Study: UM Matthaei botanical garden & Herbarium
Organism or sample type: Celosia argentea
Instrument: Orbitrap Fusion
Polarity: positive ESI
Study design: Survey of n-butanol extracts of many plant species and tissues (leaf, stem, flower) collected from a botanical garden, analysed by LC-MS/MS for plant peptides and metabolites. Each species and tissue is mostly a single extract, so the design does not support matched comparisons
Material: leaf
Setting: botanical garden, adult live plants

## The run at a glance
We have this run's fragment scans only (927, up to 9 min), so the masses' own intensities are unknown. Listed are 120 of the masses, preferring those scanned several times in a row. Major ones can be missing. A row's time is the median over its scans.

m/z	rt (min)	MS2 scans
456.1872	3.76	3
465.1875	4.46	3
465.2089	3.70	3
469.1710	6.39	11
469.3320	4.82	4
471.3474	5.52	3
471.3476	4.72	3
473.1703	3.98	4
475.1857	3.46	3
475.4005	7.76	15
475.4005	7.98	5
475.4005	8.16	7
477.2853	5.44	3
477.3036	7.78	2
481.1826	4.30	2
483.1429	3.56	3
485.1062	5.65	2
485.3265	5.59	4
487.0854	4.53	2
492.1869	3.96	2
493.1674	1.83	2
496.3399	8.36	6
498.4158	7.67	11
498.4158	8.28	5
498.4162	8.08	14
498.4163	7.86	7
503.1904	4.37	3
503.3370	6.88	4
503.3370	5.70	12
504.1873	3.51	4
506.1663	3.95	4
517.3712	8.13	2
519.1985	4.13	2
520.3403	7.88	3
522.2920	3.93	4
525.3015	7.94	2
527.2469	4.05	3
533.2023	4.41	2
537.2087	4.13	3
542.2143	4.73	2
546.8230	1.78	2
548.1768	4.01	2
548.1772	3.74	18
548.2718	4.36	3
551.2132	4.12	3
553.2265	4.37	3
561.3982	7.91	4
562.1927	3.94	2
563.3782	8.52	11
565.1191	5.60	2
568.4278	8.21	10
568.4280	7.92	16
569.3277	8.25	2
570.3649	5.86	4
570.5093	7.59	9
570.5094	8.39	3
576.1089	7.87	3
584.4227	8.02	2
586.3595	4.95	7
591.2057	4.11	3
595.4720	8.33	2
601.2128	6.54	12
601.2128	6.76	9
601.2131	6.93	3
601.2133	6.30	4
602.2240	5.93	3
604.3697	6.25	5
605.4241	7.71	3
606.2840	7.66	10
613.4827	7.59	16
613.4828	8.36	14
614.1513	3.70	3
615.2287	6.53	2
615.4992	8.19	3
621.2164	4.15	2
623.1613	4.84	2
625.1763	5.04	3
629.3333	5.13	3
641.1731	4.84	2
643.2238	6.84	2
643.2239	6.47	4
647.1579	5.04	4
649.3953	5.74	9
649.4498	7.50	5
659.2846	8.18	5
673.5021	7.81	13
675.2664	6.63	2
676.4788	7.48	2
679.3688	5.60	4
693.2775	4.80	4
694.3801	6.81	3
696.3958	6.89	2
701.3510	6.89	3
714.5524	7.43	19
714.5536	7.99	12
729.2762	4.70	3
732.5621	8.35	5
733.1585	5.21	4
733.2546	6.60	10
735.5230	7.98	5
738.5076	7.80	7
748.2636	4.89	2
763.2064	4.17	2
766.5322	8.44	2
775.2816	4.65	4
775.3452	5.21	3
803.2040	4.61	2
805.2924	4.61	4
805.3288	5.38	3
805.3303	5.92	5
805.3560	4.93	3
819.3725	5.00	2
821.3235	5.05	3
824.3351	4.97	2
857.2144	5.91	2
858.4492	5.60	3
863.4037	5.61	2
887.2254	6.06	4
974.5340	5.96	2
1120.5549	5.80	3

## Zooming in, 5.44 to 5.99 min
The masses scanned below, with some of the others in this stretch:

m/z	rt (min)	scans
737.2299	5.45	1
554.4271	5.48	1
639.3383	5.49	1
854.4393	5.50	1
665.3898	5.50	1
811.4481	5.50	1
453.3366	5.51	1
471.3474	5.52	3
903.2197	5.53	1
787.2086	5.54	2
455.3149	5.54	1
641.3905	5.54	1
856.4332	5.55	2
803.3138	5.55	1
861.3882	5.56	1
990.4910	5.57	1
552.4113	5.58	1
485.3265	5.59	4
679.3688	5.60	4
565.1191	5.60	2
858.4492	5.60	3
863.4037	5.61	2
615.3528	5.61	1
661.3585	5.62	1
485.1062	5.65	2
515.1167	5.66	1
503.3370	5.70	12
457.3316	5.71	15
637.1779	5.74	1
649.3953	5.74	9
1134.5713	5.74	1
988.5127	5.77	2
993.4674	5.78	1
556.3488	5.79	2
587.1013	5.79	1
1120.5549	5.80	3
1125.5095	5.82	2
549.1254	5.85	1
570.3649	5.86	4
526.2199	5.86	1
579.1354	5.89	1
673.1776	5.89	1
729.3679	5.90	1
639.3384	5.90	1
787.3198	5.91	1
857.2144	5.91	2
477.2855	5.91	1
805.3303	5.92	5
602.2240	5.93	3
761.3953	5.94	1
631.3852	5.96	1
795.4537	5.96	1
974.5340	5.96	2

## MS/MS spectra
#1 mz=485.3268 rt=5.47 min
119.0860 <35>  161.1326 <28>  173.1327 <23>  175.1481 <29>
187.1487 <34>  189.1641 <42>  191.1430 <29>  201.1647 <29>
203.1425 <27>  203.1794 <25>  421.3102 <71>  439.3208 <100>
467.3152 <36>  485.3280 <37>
Likely formula C30H44O5 ([M+H]+, ion C30H45O5+).
Ranked candidates for C30H44O5 [M+H]+:
C=C(C)C1CCC2(C(=O)O)CCC3(C(=O)O)C(CCC4C5(C)CCC(=O)C(C)(C)C5CCC43C)C12: 0.20
CC1CCC2(C(=O)O)CCC3(C)C(=CCC4C5(C)CCC(O)C(C)(C(=O)O)C5=CCC43C)C2C1C: 0.04
not listed: 0.76
Fragment ions:
119.0860 = C9H11+
161.1326 = C12H17+
173.1327 = C13H17+
175.1481 = C13H19+
187.1487 = C14H19+
189.1641 = C14H21+
191.1430 = C13H19O+
201.1647 = C15H21+
203.1425 = C14H19O+
203.1794 = C15H23+
421.3102 = C29H41O2+ loss of CH2O2 + H2O
439.3208 = C29H43O3+ loss of CH2O2
467.3152 = C30H43O4+ loss of H2O
485.3280 = precursor

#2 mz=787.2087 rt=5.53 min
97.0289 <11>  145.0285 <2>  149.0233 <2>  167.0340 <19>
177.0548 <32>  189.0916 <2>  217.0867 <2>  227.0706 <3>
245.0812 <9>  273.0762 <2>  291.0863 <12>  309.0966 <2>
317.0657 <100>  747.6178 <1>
Composition C37H39O19+; not identified further.
Fragment ions:
97.0289 = C5H5O2+
167.0340 = C8H7O4+
177.0548 = C10H9O3+
245.0812 = C14H13O4+
291.0863 = C15H15O6+
317.0657 = C16H13O7+

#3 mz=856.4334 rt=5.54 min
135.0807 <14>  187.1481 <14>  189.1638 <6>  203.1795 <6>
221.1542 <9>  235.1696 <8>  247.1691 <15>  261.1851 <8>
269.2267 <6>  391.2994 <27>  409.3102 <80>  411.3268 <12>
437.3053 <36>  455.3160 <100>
Likely formula C42H62O17 ([M+NH4]+, ion C42H66NO17+).
Fragment ions:
135.0807 = C9H11O+
187.1481 = C14H19+
189.1638 = C14H21+
203.1795 = C15H23+
221.1542 = C14H21O2+
235.1696 = C15H23O2+
247.1691 = C16H23O2+
261.1851 = C17H25O2+
269.2267 = C20H29+
391.2994 = C28H39O+
409.3102 = C28H41O2+
411.3268 = C28H43O2+
437.3053 = C29H41O3+
455.3160 = C29H43O4+

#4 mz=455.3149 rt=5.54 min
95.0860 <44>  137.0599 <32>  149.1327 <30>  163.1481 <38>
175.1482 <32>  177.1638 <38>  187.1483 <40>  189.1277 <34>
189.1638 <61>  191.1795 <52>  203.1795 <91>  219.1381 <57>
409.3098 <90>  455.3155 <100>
Composition C29H43O4+; not identified further. Possibly formed in the source.
Fragment ions:
95.0860 = C7H11+
137.0599 = C8H9O2+
149.1327 = C11H17+
163.1481 = C12H19+
175.1482 = C13H19+
177.1638 = C13H21+
187.1483 = C14H19+
189.1277 = C13H17O+
189.1638 = C14H21+
191.1795 = C14H23+
203.1795 = C15H23+
219.1381 = C14H19O2+
409.3098 = C28H41O2+ loss of CH2O2
455.3155 = precursor

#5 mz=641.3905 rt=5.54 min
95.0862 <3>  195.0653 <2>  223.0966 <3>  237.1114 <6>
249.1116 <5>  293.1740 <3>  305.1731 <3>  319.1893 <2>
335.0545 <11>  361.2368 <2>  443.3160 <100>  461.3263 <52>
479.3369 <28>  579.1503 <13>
Mass differences fit C6H10O5 to 479.3369, C6H12O6 to 461.3263.

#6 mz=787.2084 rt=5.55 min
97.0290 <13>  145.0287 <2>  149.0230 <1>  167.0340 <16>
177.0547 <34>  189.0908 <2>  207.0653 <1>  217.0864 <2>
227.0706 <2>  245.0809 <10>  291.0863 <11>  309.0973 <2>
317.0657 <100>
Composition C37H39O19+; not identified further. Class: Flavonoids.
Fragment ions:
97.0290 = C5H5O2+
167.0340 = C8H7O4+
177.0547 = C10H9O3+
245.0809 = C14H13O4+
291.0863 = C15H15O6+
317.0657 = C16H13O7+

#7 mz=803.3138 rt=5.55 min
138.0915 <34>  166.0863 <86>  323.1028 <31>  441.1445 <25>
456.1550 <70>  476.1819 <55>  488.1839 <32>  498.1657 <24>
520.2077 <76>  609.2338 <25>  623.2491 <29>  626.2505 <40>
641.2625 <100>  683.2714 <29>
Best ion formula, uncertain: C41H47N4O13+. Class: Tetrapyrroles and derivatives.
Fragment ions:
138.0915 = C8H12NO+
166.0863 = C9H12NO2+
323.1028 = C18H15N2O4+
441.1445 = C26H21N2O5+
456.1550 = C26H22N3O5+
476.1819 = C26H26N3O6+
498.1657 = C28H24N3O6+
520.2077 = C28H30N3O7+
626.2505 = C35H36N3O8+
641.2625 = C35H37N4O8+

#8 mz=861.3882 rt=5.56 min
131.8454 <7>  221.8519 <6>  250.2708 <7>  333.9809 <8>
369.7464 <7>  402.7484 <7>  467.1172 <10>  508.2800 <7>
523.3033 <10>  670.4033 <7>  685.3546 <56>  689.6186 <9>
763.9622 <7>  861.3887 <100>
Comes out with scan 3, and together they fit one molecule, C42H62O17, as [M+NH4]+ there and [M+Na]+ here. So this ion is probably C42H62NaO17+.
Fragment ions:
333.9809 = C10H6O13+•
508.2800 = C29H41NaO6+•
523.3033 = C30H44NaO6+
670.4033 = C37H59NaO9+•
685.3546 = C36H54NaO11+
861.3887 = precursor

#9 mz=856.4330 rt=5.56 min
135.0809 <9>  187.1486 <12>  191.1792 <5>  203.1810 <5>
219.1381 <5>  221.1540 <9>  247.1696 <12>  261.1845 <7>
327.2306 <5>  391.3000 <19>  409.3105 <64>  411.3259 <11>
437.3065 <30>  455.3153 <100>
Likely formula C42H62O17 ([M+NH4]+, ion C42H66NO17+).
Fragment ions:
135.0809 = C9H11O+
187.1486 = C14H19+
191.1792 = C14H23+
219.1381 = C14H19O2+
221.1540 = C14H21O2+
247.1696 = C16H23O2+
261.1845 = C17H25O2+
391.3000 = C28H39O+
409.3105 = C28H41O2+
411.3259 = C28H43O2+
437.3065 = C29H41O3+
455.3153 = C29H43O4+

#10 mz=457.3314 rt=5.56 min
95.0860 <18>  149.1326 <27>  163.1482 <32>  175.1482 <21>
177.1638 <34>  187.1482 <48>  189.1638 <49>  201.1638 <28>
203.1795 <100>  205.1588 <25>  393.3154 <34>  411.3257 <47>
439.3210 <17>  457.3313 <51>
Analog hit: Maslinic acid | CC1(C)CCC2(C(=O)O)CCC3(C)C(=CCC4C5(C)CC(O)C(O)C(C)(C)C5CCC43C)C2C1 | [M+H]+ | delta -16.0313 | -CH4. Formula C29H44O4, [M+H]+. The scaffold is a hypothesis.
Fragment ions:
95.0860 = C7H11+
149.1326 = C11H17+
163.1482 = C12H19+
175.1482 = C13H19+
177.1638 = C13H21+
187.1482 = C14H19+
189.1638 = C14H21+
201.1638 = C15H21+
203.1795 = C15H23+
205.1588 = C14H21O+
393.3154 = C28H41O+ loss of CH2O2 + H2O
411.3257 = C28H43O2+ loss of CH2O2
457.3313 = precursor

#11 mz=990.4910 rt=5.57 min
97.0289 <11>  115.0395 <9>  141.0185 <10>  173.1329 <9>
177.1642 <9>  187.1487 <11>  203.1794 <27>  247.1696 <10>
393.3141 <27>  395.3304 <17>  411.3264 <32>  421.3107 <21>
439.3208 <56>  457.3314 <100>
Likely formula C47H72O21 ([M+NH4]+, ion C47H76NO21+).
Fragment ions:
97.0289 = C5H5O2+
115.0395 = C5H7O3+
141.0185 = C6H5O4+
173.1329 = C13H17+
177.1642 = C13H21+
187.1487 = C14H19+
203.1794 = C15H23+
247.1696 = C16H23O2+
393.3141 = C28H41O+
395.3304 = C28H43O+
411.3264 = C28H43O2+
421.3107 = C29H41O2+
439.3208 = C29H43O3+
457.3314 = C29H45O4+

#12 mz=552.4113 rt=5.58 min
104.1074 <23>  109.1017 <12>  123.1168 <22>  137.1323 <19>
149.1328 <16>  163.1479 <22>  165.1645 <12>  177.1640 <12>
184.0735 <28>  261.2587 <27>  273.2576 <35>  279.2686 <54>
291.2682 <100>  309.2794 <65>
Best ion formula, uncertain: C28H58NO9+. The call may need more than this one scan.
Fragment ions:
109.1017 = C8H13+
123.1168 = C9H15+
137.1323 = C10H17+
149.1328 = C11H17+
163.1479 = C12H19+
165.1645 = C12H21+
177.1640 = C13H21+
261.2587 = C19H33+
273.2576 = C20H33+
279.2686 = C19H35O+
291.2682 = C20H35O+

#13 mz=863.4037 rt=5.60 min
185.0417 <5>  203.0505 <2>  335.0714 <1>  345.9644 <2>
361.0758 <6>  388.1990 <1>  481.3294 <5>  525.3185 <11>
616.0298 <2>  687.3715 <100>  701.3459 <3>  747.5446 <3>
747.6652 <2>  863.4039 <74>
Likely formula C42H64O17 ([M+Na]+, ion C42H64NaO17+). Class: Prenol lipids.
Ranked candidates for C42H64O17 [M+Na]+:
CC1(C)CCC2(C(=O)OC3OC(CO)C(O)C(O)C3O)CCC3(C)C(=CCC4C5(C)CC(O)C(OC6OC(C(=O)O)C(O)C(O)C6O)C(C)(C(=O)O)C5CCC43C)C2C1: 0.07
CC1(C)CCC2(C(=O)OC3OC(CO)C(O)C(O)C3O)CCC3(C)C(=CCC4C5(C)CC(O)C(OC6OC(C(=O)O)C(O)C(O)C6O)C(C)(C=O)C5CCC43C)C2C1O (in silico): 0.05
CC1CCC2(C(=O)OC3OC(CO)C(O)C(O)C3O)CCC3(C)C(=CCC4C5(C)CC(O)C(OC6OC(C(=O)O)C(O)C(O)C6O)C(C)(C=O)C5CCC43C)C2C1(C)O (in silico): 0.04
not listed: 0.84
Fragment ions:
185.0417 = C6H10NaO5+
481.3294 = C29H46NaO4+
525.3185 = C30H46NaO6+
687.3715 = C36H56NaO11+
863.4039 = precursor

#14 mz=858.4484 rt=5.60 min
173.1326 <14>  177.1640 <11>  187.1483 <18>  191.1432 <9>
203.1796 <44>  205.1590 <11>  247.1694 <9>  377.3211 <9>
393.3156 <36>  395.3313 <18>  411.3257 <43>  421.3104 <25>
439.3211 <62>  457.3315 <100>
Appears at about the same time as scan 13, and the two masses fit one molecule, C42H64O17, as [M+Na]+ there and [M+NH4]+ here. Tentatively CC1(C)CCC2(C(=O)OC3OC(CO)C(O)C(O)C3O)CCC3(C)C(=CCC4C5(C)CC(O)C(OC6OC(C(=O)O)C(O)C(O)C6O)C(C)(C(=O)O)C5CCC43C)C2C1 or a related isomer (C42H64O17, [M+NH4]+).
Fragment ions:
173.1326 = C13H17+
177.1640 = C13H21+
187.1483 = C14H19+
191.1432 = C13H19O+
203.1796 = C15H23+
205.1590 = C14H21O+
247.1694 = C16H23O2+
377.3211 = C28H41+
393.3156 = C28H41O+
395.3313 = C28H43O+
411.3257 = C28H43O2+
421.3104 = C29H41O2+
439.3211 = C29H43O3+
457.3315 = C29H45O4+

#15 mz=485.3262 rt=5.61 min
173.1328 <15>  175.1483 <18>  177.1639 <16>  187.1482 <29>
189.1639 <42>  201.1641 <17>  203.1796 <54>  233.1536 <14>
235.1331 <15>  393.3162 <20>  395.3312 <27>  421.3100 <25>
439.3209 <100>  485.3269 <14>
Composition C30H45O5+; not identified further.
Fragment ions:
173.1328 = C13H17+
175.1483 = C13H19+
177.1639 = C13H21+
187.1482 = C14H19+
189.1639 = C14H21+
201.1641 = C15H21+
203.1796 = C15H23+
233.1536 = C15H21O2+
235.1331 = C14H19O3+
393.3162 = C28H41O+ loss of C2H4O4
395.3312 = C28H43O+ loss of C2H2O4
421.3100 = C29H41O2+ loss of CH2O2 + H2O
439.3209 = C29H43O3+ loss of CH2O2
485.3269 = precursor

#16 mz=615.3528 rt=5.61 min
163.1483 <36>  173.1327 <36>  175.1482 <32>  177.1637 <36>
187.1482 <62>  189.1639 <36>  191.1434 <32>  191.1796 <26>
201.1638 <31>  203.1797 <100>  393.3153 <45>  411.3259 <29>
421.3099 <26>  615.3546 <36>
Composition C35H51O9+; not identified further.
Fragment ions:
163.1483 = C12H19+
173.1327 = C13H17+
175.1482 = C13H19+
177.1637 = C13H21+
187.1482 = C14H19+
189.1639 = C14H21+
191.1434 = C13H19O+
191.1796 = C14H23+
201.1638 = C15H21+
203.1797 = C15H23+
393.3153 = C28H41O+
411.3259 = C28H43O2+
421.3099 = C29H41O2+
615.3546 = precursor

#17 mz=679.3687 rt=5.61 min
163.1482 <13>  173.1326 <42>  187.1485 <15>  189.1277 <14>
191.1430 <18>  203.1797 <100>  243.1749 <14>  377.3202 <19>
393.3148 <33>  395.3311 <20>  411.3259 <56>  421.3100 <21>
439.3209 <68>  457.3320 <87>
Likely formula C36H54O12 ([M+H]+, ion C36H55O12+).
Fragment ions:
163.1482 = C12H19+
173.1326 = C13H17+
187.1485 = C14H19+
189.1277 = C13H17O+
191.1430 = C13H19O+
203.1797 = C15H23+
243.1749 = C17H23O+
377.3202 = C28H41+
393.3148 = C28H41O+
395.3311 = C28H43O+
411.3259 = C28H43O2+
421.3100 = C29H41O2+
439.3209 = C29H43O3+
457.3320 = C29H45O4+

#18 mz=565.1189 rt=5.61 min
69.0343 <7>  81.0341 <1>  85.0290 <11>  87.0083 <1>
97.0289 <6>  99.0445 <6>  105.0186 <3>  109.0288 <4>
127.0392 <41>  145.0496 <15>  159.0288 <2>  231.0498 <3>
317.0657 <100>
Isorhamnetin 3-(6''-malonylglucoside), COc1cc(-c2oc3cc(O)cc(O)c3c(=O)c2OC2OC(COC(=O)CC(=O)O)C(O)C(O)C2O)ccc1O or a close isomer (C25H24O15, [M+H]+). Class: Flavonoids.
Ranked candidates for C25H24O15 [M+H]+:
Isorhamnetin 3-(6''-malonylglucoside), COc1cc(-c2oc3cc(O)cc(O)c3c(=O)c2OC2OC(COC(=O)CC(=O)O)C(O)C(O)C2O)ccc1O: 0.24
not listed: 0.76
Fragment ions:
69.0343 = C4H5O+
85.0290 = C4H5O2+
97.0289 = C5H5O2+
99.0445 = C5H7O2+
127.0392 = C6H7O3+
145.0496 = C6H9O4+
317.0657 = C16H13O7+

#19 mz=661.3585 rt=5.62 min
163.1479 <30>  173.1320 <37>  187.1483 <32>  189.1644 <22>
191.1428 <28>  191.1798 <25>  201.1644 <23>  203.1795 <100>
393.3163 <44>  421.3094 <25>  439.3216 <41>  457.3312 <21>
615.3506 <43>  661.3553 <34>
Elutes with scan 17, and the two masses fit one molecule, C36H54O12, as [M+H]+ there and [M+H-H2O]+ here. The ion is then C36H53O11+.
Fragment ions:
163.1479 = C12H19+
173.1320 = C13H17+
187.1483 = C14H19+
189.1644 = C14H21+
191.1428 = C13H19O+
191.1798 = C14H23+
201.1644 = C15H21+
203.1795 = C15H23+
393.3163 = C28H41O+
421.3094 = C29H41O2+
439.3216 = C29H43O3+
457.3312 = C29H45O4+
661.3553 = precursor

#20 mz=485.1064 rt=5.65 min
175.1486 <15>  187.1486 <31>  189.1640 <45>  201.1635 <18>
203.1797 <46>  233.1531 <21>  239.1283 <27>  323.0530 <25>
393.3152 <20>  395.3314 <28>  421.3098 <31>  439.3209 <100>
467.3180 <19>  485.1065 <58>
Composition C22H22NaO11+; not identified further. This scan alone may not settle the call.

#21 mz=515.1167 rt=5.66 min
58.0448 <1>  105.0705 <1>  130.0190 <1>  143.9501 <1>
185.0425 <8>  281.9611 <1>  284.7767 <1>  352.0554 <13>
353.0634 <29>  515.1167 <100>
Tentatively Flavoyadorinin A, COc1cc(O)c2c(=O)c(OC3OC(CO)C(O)C(O)C3O)c(-c3ccc(O)c(OC)c3)oc2c1 or a related isomer (C23H24O12, [M+Na]+). Class: Flavonoids.
Fragment ions:
185.0425 = C6H10NaO5+
352.0554 = C17H13NaO7+•
353.0634 = C17H14NaO7+
515.1167 = precursor

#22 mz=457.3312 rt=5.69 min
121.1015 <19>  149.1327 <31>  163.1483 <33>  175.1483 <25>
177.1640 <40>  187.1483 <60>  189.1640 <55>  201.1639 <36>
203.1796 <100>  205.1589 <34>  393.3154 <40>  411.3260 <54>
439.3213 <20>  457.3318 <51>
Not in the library, but it fragments like Maslinic acid (CC1(C)CCC2(C(=O)O)CCC3(C)C(=CCC4C5(C)CC(O)C(O)C(C)(C)C5CCC43C)C2C1) offset by -16.0313 = -CH4. Formula C29H44O4, [M+H]+. The scaffold is a hypothesis.
Fragment ions:
121.1015 = C9H13+
149.1327 = C11H17+
163.1483 = C12H19+
175.1483 = C13H19+
177.1640 = C13H21+
187.1483 = C14H19+
189.1640 = C14H21+
201.1639 = C15H21+
203.1796 = C15H23+
205.1589 = C14H21O+
393.3154 = C28H41O+ loss of CH2O2 + H2O
411.3260 = C28H43O2+ loss of CH2O2
457.3318 = precursor

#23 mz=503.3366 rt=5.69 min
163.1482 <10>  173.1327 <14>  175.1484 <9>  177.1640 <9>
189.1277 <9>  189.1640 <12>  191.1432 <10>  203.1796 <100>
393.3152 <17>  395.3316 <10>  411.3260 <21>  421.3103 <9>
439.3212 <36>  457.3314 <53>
[M+H]+ of C30H46O6; probably Medicagenic acid, CC1(C)CCC2(C(=O)O)CCC3(C)C(=CCC4C5(C)CC(O)C(O)C(C)(C(=O)O)C5CCC43C)C2C1 or a near isomer.
Ranked candidates for C30H46O6 [M+H]+:
Medicagenic acid, CC1(C)CCC2(C(=O)O)CCC3(C)C(=CCC4C5(C)CC(O)C(O)C(C)(C(=O)O)C5CCC43C)C2C1: 0.42
not listed: 0.58
Fragment ions:
163.1482 = C12H19+
173.1327 = C13H17+
175.1484 = C13H19+
177.1640 = C13H21+
189.1277 = C13H17O+
189.1640 = C14H21+
191.1432 = C13H19O+
203.1796 = C15H23+
393.3152 = C28H41O+
395.3316 = C28H43O+
411.3260 = C28H43O2+ loss of C2H4O4
421.3103 = C29H41O2+
439.3212 = C29H43O3+ loss of CH2O2 + H2O
457.3314 = C29H45O4+ loss of CH2O2

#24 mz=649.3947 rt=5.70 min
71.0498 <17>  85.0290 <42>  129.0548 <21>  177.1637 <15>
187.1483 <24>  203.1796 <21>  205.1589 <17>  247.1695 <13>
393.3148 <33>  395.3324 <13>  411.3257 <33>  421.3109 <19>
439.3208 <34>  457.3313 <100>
Likely formula C36H56O10 ([M+H]+, ion C36H57O10+).
Fragment ions:
71.0498 = C4H7O+
85.0290 = C4H5O2+
129.0548 = C6H9O3+
177.1637 = C13H21+
187.1483 = C14H19+
203.1796 = C15H23+
205.1589 = C14H21O+
247.1695 = C16H23O2+
393.3148 = C28H41O+
395.3324 = C28H43O+
411.3257 = C28H43O2+
421.3109 = C29H41O2+
439.3208 = C29H43O3+
457.3313 = C29H45O4+

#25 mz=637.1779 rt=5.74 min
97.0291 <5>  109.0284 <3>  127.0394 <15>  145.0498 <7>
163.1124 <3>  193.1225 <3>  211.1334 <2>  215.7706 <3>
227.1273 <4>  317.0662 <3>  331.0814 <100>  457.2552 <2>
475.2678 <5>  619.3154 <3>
Tentatively viscumneoside IV, COc1cc(O)c2c(=O)c(OC3OC(COC(=O)CC(C)(O)CC(=O)O)C(O)C(O)C3O)c(-c3ccc(O)c(OC)c3)oc2c1 or a related isomer (C29H32O16, [M+H]+).
Ranked candidates for C29H32O16 [M+H]+:
viscumneoside IV, COc1cc(O)c2c(=O)c(OC3OC(COC(=O)CC(C)(O)CC(=O)O)C(O)C(O)C3O)c(-c3ccc(O)c(OC)c3)oc2c1: 0.15
COc1cc(O)c2c(=O)c(OC3OC(CO)C(O)C(OC(=O)CC(C)(O)CC(=O)O)C3O)c(-c3ccc(O)c(OC)c3)oc2c1: 0.03
not listed: 0.82
Fragment ions:
97.0291 = C5H5O2+
127.0394 = C6H7O3+
145.0498 = C6H9O4+
227.1273 = C12H19O4+
331.0814 = C17H15O7+

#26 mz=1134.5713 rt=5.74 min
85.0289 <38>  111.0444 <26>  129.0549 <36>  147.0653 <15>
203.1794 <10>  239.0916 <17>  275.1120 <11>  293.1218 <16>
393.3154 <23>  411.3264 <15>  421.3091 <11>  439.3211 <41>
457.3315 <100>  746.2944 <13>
Likely formula C54H84O24 ([M+NH4]+, ion C54H88NO24+).
Ranked candidates for C54H84O24 [M+NH4]+:
CC1OC(OC(=O)C23CCC(C)(C)CC2C2=CCC4C5(C)CCC(OC6OC(CO)C(O)C(O)C6O)C(C)(C(=O)O)C5CCC4(C)C2(C)CC3)C(OC2OC(C)C(OC3OC(C(=O)O)C(O)C(O)C3O)C(O)C2O)C(O)C1O: 0.21
CC1OC(OC2C(OC(=O)C34CCC(C)(C)CC3C3=CCC5C6(C)CCC(OC7OC(C(=O)O)C(O)C(O)C7OC7OC(CO)C(O)C(O)C7O)C(C)(C=O)C6CCC5(C)C3(C)CC4O)OC(C)C(O)C2O)C(O)C(O)C1O: 0.05
not listed: 0.74
Fragment ions:
85.0289 = C4H5O2+
111.0444 = C6H7O2+
129.0549 = C6H9O3+
147.0653 = C6H11O4+
203.1794 = C15H23+
239.0916 = C12H15O5+
275.1120 = C12H19O7+
293.1218 = C22H15N+•
393.3154 = C28H41O+
411.3264 = C28H43O2+
421.3091 = C29H41O2+
439.3211 = C29H43O3+
457.3315 = C29H45O4+
746.2944 = C26H52NO23+

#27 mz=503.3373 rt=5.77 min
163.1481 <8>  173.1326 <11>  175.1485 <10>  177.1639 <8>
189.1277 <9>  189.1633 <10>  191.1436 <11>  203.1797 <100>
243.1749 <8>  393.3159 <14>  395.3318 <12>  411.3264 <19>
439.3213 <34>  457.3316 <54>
[M+H]+ of C30H46O6; probably Medicagenic acid, CC1(C)CCC2(C(=O)O)CCC3(C)C(=CCC4C5(C)CC(O)C(O)C(C)(C(=O)O)C5CCC43C)C2C1 or a near isomer.
Ranked candidates for C30H46O6 [M+H]+:
Medicagenic acid, CC1(C)CCC2(C(=O)O)CCC3(C)C(=CCC4C5(C)CC(O)C(O)C(C)(C(=O)O)C5CCC43C)C2C1: 0.42
not listed: 0.58
Fragment ions:
163.1481 = C12H19+
173.1326 = C13H17+
175.1485 = C13H19+
177.1639 = C13H21+
189.1277 = C13H17O+
189.1633 = C14H21+
191.1436 = C13H19O+
203.1797 = C15H23+
243.1749 = C17H23O+
393.3159 = C28H41O+
395.3318 = C28H43O+
411.3264 = C28H43O2+ loss of C2H4O4
439.3213 = C29H43O3+ loss of CH2O2 + H2O
457.3316 = C29H45O4+ loss of CH2O2

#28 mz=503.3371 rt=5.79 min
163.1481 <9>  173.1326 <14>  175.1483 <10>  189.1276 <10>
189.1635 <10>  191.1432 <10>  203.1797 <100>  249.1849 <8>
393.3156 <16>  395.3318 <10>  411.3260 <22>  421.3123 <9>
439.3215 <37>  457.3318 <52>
[M+H]+ of C30H46O6; probably Medicagenic acid, CC1(C)CCC2(C(=O)O)CCC3(C)C(=CCC4C5(C)CC(O)C(O)C(C)(C(=O)O)C5CCC43C)C2C1 or a near isomer.
Ranked candidates for C30H46O6 [M+H]+:
Medicagenic acid, CC1(C)CCC2(C(=O)O)CCC3(C)C(=CCC4C5(C)CC(O)C(O)C(C)(C(=O)O)C5CCC43C)C2C1: 0.42
not listed: 0.58
Fragment ions:
163.1481 = C12H19+
173.1326 = C13H17+
175.1483 = C13H19+
189.1276 = C13H17O+
189.1635 = C14H21+
191.1432 = C13H19O+
203.1797 = C15H23+
249.1849 = C16H25O2+
393.3156 = C28H41O+
395.3318 = C28H43O+
411.3260 = C28H43O2+ loss of C2H4O4
421.3123 = C29H41O2+
439.3215 = C29H43O3+ loss of CH2O2 + H2O
457.3318 = C29H45O4+ loss of CH2O2

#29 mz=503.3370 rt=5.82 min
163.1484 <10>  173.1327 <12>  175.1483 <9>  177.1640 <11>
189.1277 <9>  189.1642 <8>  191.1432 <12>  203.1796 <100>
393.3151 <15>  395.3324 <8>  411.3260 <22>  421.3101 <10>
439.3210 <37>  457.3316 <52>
[M+H]+ of C30H46O6; probably Medicagenic acid, CC1(C)CCC2(C(=O)O)CCC3(C)C(=CCC4C5(C)CC(O)C(O)C(C)(C(=O)O)C5CCC43C)C2C1 or a near isomer.
Ranked candidates for C30H46O6 [M+H]+:
Medicagenic acid, CC1(C)CCC2(C(=O)O)CCC3(C)C(=CCC4C5(C)CC(O)C(O)C(C)(C(=O)O)C5CCC43C)C2C1: 0.42
not listed: 0.58
Fragment ions:
163.1484 = C12H19+
173.1327 = C13H17+
175.1483 = C13H19+
177.1640 = C13H21+
189.1277 = C13H17O+
189.1642 = C14H21+
191.1432 = C13H19O+
203.1796 = C15H23+
393.3151 = C28H41O+
395.3324 = C28H43O+
411.3260 = C28H43O2+ loss of C2H4O4
421.3101 = C29H41O2+
439.3210 = C29H43O3+ loss of CH2O2 + H2O
457.3316 = C29H45O4+ loss of CH2O2

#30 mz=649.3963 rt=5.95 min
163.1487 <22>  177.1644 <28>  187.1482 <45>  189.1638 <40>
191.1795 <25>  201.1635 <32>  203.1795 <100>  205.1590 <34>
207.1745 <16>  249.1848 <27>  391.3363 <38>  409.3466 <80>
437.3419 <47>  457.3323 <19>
[M+H]+ of C36H56O10; probably CC1(C)CCC2(C(=O)O)CCC3(C)C(=CCC4C5(C)CCC(OC6OC(C(=O)O)C(O)C(O)C6O)C(C)(CO)C5CCC43C)C2C1 or a near isomer. Class: Prenol lipids.
Ranked candidates for C36H56O10 [M+H]+:
CC1(C)CCC2(C(=O)O)CCC3(C)C(=CCC4C5(C)CCC(OC6OC(C(=O)O)C(O)C(O)C6O)C(C)(CO)C5CCC43C)C2C1: 0.23
not listed: 0.77
Fragment ions:
163.1487 = C12H19+
177.1644 = C13H21+
187.1482 = C14H19+
189.1638 = C14H21+
191.1795 = C14H23+
201.1635 = C15H21+
203.1795 = C15H23+
205.1590 = C14H21O+
207.1745 = C14H23O+
249.1848 = C16H25O2+
391.3363 = C29H43+
409.3466 = C29H45O+
437.3419 = C30H45O2+
457.3323 = C29H45O4+

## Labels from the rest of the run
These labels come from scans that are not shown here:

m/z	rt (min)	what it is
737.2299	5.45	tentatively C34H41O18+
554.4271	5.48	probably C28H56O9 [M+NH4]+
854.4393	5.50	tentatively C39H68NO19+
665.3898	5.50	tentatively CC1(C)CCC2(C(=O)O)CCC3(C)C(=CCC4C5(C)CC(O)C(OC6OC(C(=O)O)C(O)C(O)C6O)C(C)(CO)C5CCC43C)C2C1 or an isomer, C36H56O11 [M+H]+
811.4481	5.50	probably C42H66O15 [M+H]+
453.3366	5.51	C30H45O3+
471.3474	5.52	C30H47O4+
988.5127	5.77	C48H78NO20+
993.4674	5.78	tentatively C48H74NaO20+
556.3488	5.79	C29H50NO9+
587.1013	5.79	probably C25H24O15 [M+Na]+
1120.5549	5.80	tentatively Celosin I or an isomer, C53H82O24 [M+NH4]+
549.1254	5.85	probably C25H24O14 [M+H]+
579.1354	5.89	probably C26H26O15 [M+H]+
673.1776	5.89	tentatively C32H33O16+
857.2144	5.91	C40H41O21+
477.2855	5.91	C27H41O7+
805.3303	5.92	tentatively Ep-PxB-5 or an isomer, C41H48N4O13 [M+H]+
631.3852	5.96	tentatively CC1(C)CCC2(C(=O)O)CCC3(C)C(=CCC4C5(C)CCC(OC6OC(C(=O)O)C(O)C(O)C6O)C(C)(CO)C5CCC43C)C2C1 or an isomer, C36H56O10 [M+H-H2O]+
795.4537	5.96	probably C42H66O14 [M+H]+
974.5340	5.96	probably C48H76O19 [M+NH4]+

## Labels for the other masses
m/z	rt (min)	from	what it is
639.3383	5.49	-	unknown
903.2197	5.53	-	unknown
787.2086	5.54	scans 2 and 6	C37H39O19+
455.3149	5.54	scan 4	C29H43O4+
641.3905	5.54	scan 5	unknown
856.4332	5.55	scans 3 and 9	probably C42H62O17 [M+NH4]+
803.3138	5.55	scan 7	tentatively C41H47N4O13+
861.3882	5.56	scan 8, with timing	probably [M+Na]+ of the molecule that gives 856.4332 (C42H62O17)
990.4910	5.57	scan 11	probably C47H72O21 [M+NH4]+
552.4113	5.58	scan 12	tentatively C28H58NO9+
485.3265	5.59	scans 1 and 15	probably C30H44O5 [M+H]+
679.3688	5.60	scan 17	probably C36H54O12 [M+H]+
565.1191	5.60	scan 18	Isorhamnetin 3-(6''-malonylglucoside) or an isomer, C25H24O15 [M+H]+
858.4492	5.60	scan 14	tentatively CC1(C)CCC2(C(=O)OC3OC(CO)C(O)C(O)C3O)CCC3(C)C(=CCC4C5(C)CC(O)C(OC6OC(C(=O)O)C(O)C(O)C6O)C(C)(C(=O)O)C5CCC43C)C2C1 or an isomer, C42H64O17 [M+NH4]+
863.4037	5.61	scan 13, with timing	probably [M+Na]+ of the molecule that gives 858.4492 (C42H64O17)
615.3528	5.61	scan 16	C35H51O9+
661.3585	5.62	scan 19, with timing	probably [M+H-H2O]+ of the molecule that gives 679.3688 (C36H54O12)
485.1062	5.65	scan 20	probably C22H22NaO11+
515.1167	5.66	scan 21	tentatively Flavoyadorinin A or an isomer, C23H24O12 [M+Na]+
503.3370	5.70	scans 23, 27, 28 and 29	likely Medicagenic acid or an isomer, C30H46O6 [M+H]+
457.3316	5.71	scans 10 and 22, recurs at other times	probably C29H44O4 [M+H]+ (perhaps background, or a peak's tail)
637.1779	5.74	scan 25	tentatively viscumneoside IV or an isomer, C29H32O16 [M+H]+
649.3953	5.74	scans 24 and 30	likely CC1(C)CCC2(C(=O)O)CCC3(C)C(=CCC4C5(C)CCC(OC6OC(C(=O)O)C(O)C(O)C6O)C(C)(CO)C5CCC43C)C2C1 or an isomer, C36H56O10 [M+H]+
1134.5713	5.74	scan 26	probably C54H84O24 [M+NH4]+
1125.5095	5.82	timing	probably [M+Na]+ of the molecule that gives 1120.5549 (tentatively Celosin I or an isomer)
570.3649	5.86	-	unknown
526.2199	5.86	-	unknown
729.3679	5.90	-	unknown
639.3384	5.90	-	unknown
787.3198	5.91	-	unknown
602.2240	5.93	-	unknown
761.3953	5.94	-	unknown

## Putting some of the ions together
- At 5.55 min, 2 masses probably come from one molecule, C42H62O17: 856.4332 [M+NH4]+ and 861.3882 [M+Na]+.
- At 5.60 min, 2 masses probably come from one molecule, C36H54O12: 679.3688 [M+H]+ and 661.3585 [M+H-H2O]+.
- At 5.60 min, 2 masses probably come from one molecule, tentatively CC1(C)CCC2(C(=O)OC3OC(CO)C(O)C(O)C3O)CCC3(C)C(=CCC4C5(C)CC(O)C(OC6OC(C(=O)O)C(O)C(O)C6O)C(C)(C(=O)O)C5CCC43C)C2C1 or an isomer (C42H64O17): 858.4492 [M+NH4]+ and 863.4037 [M+Na]+.
- At 5.80 min, 2 masses probably come from one molecule, tentatively Celosin I or an isomer (C53H82O24): 1120.5549 [M+NH4]+ and 1125.5095 [M+Na]+.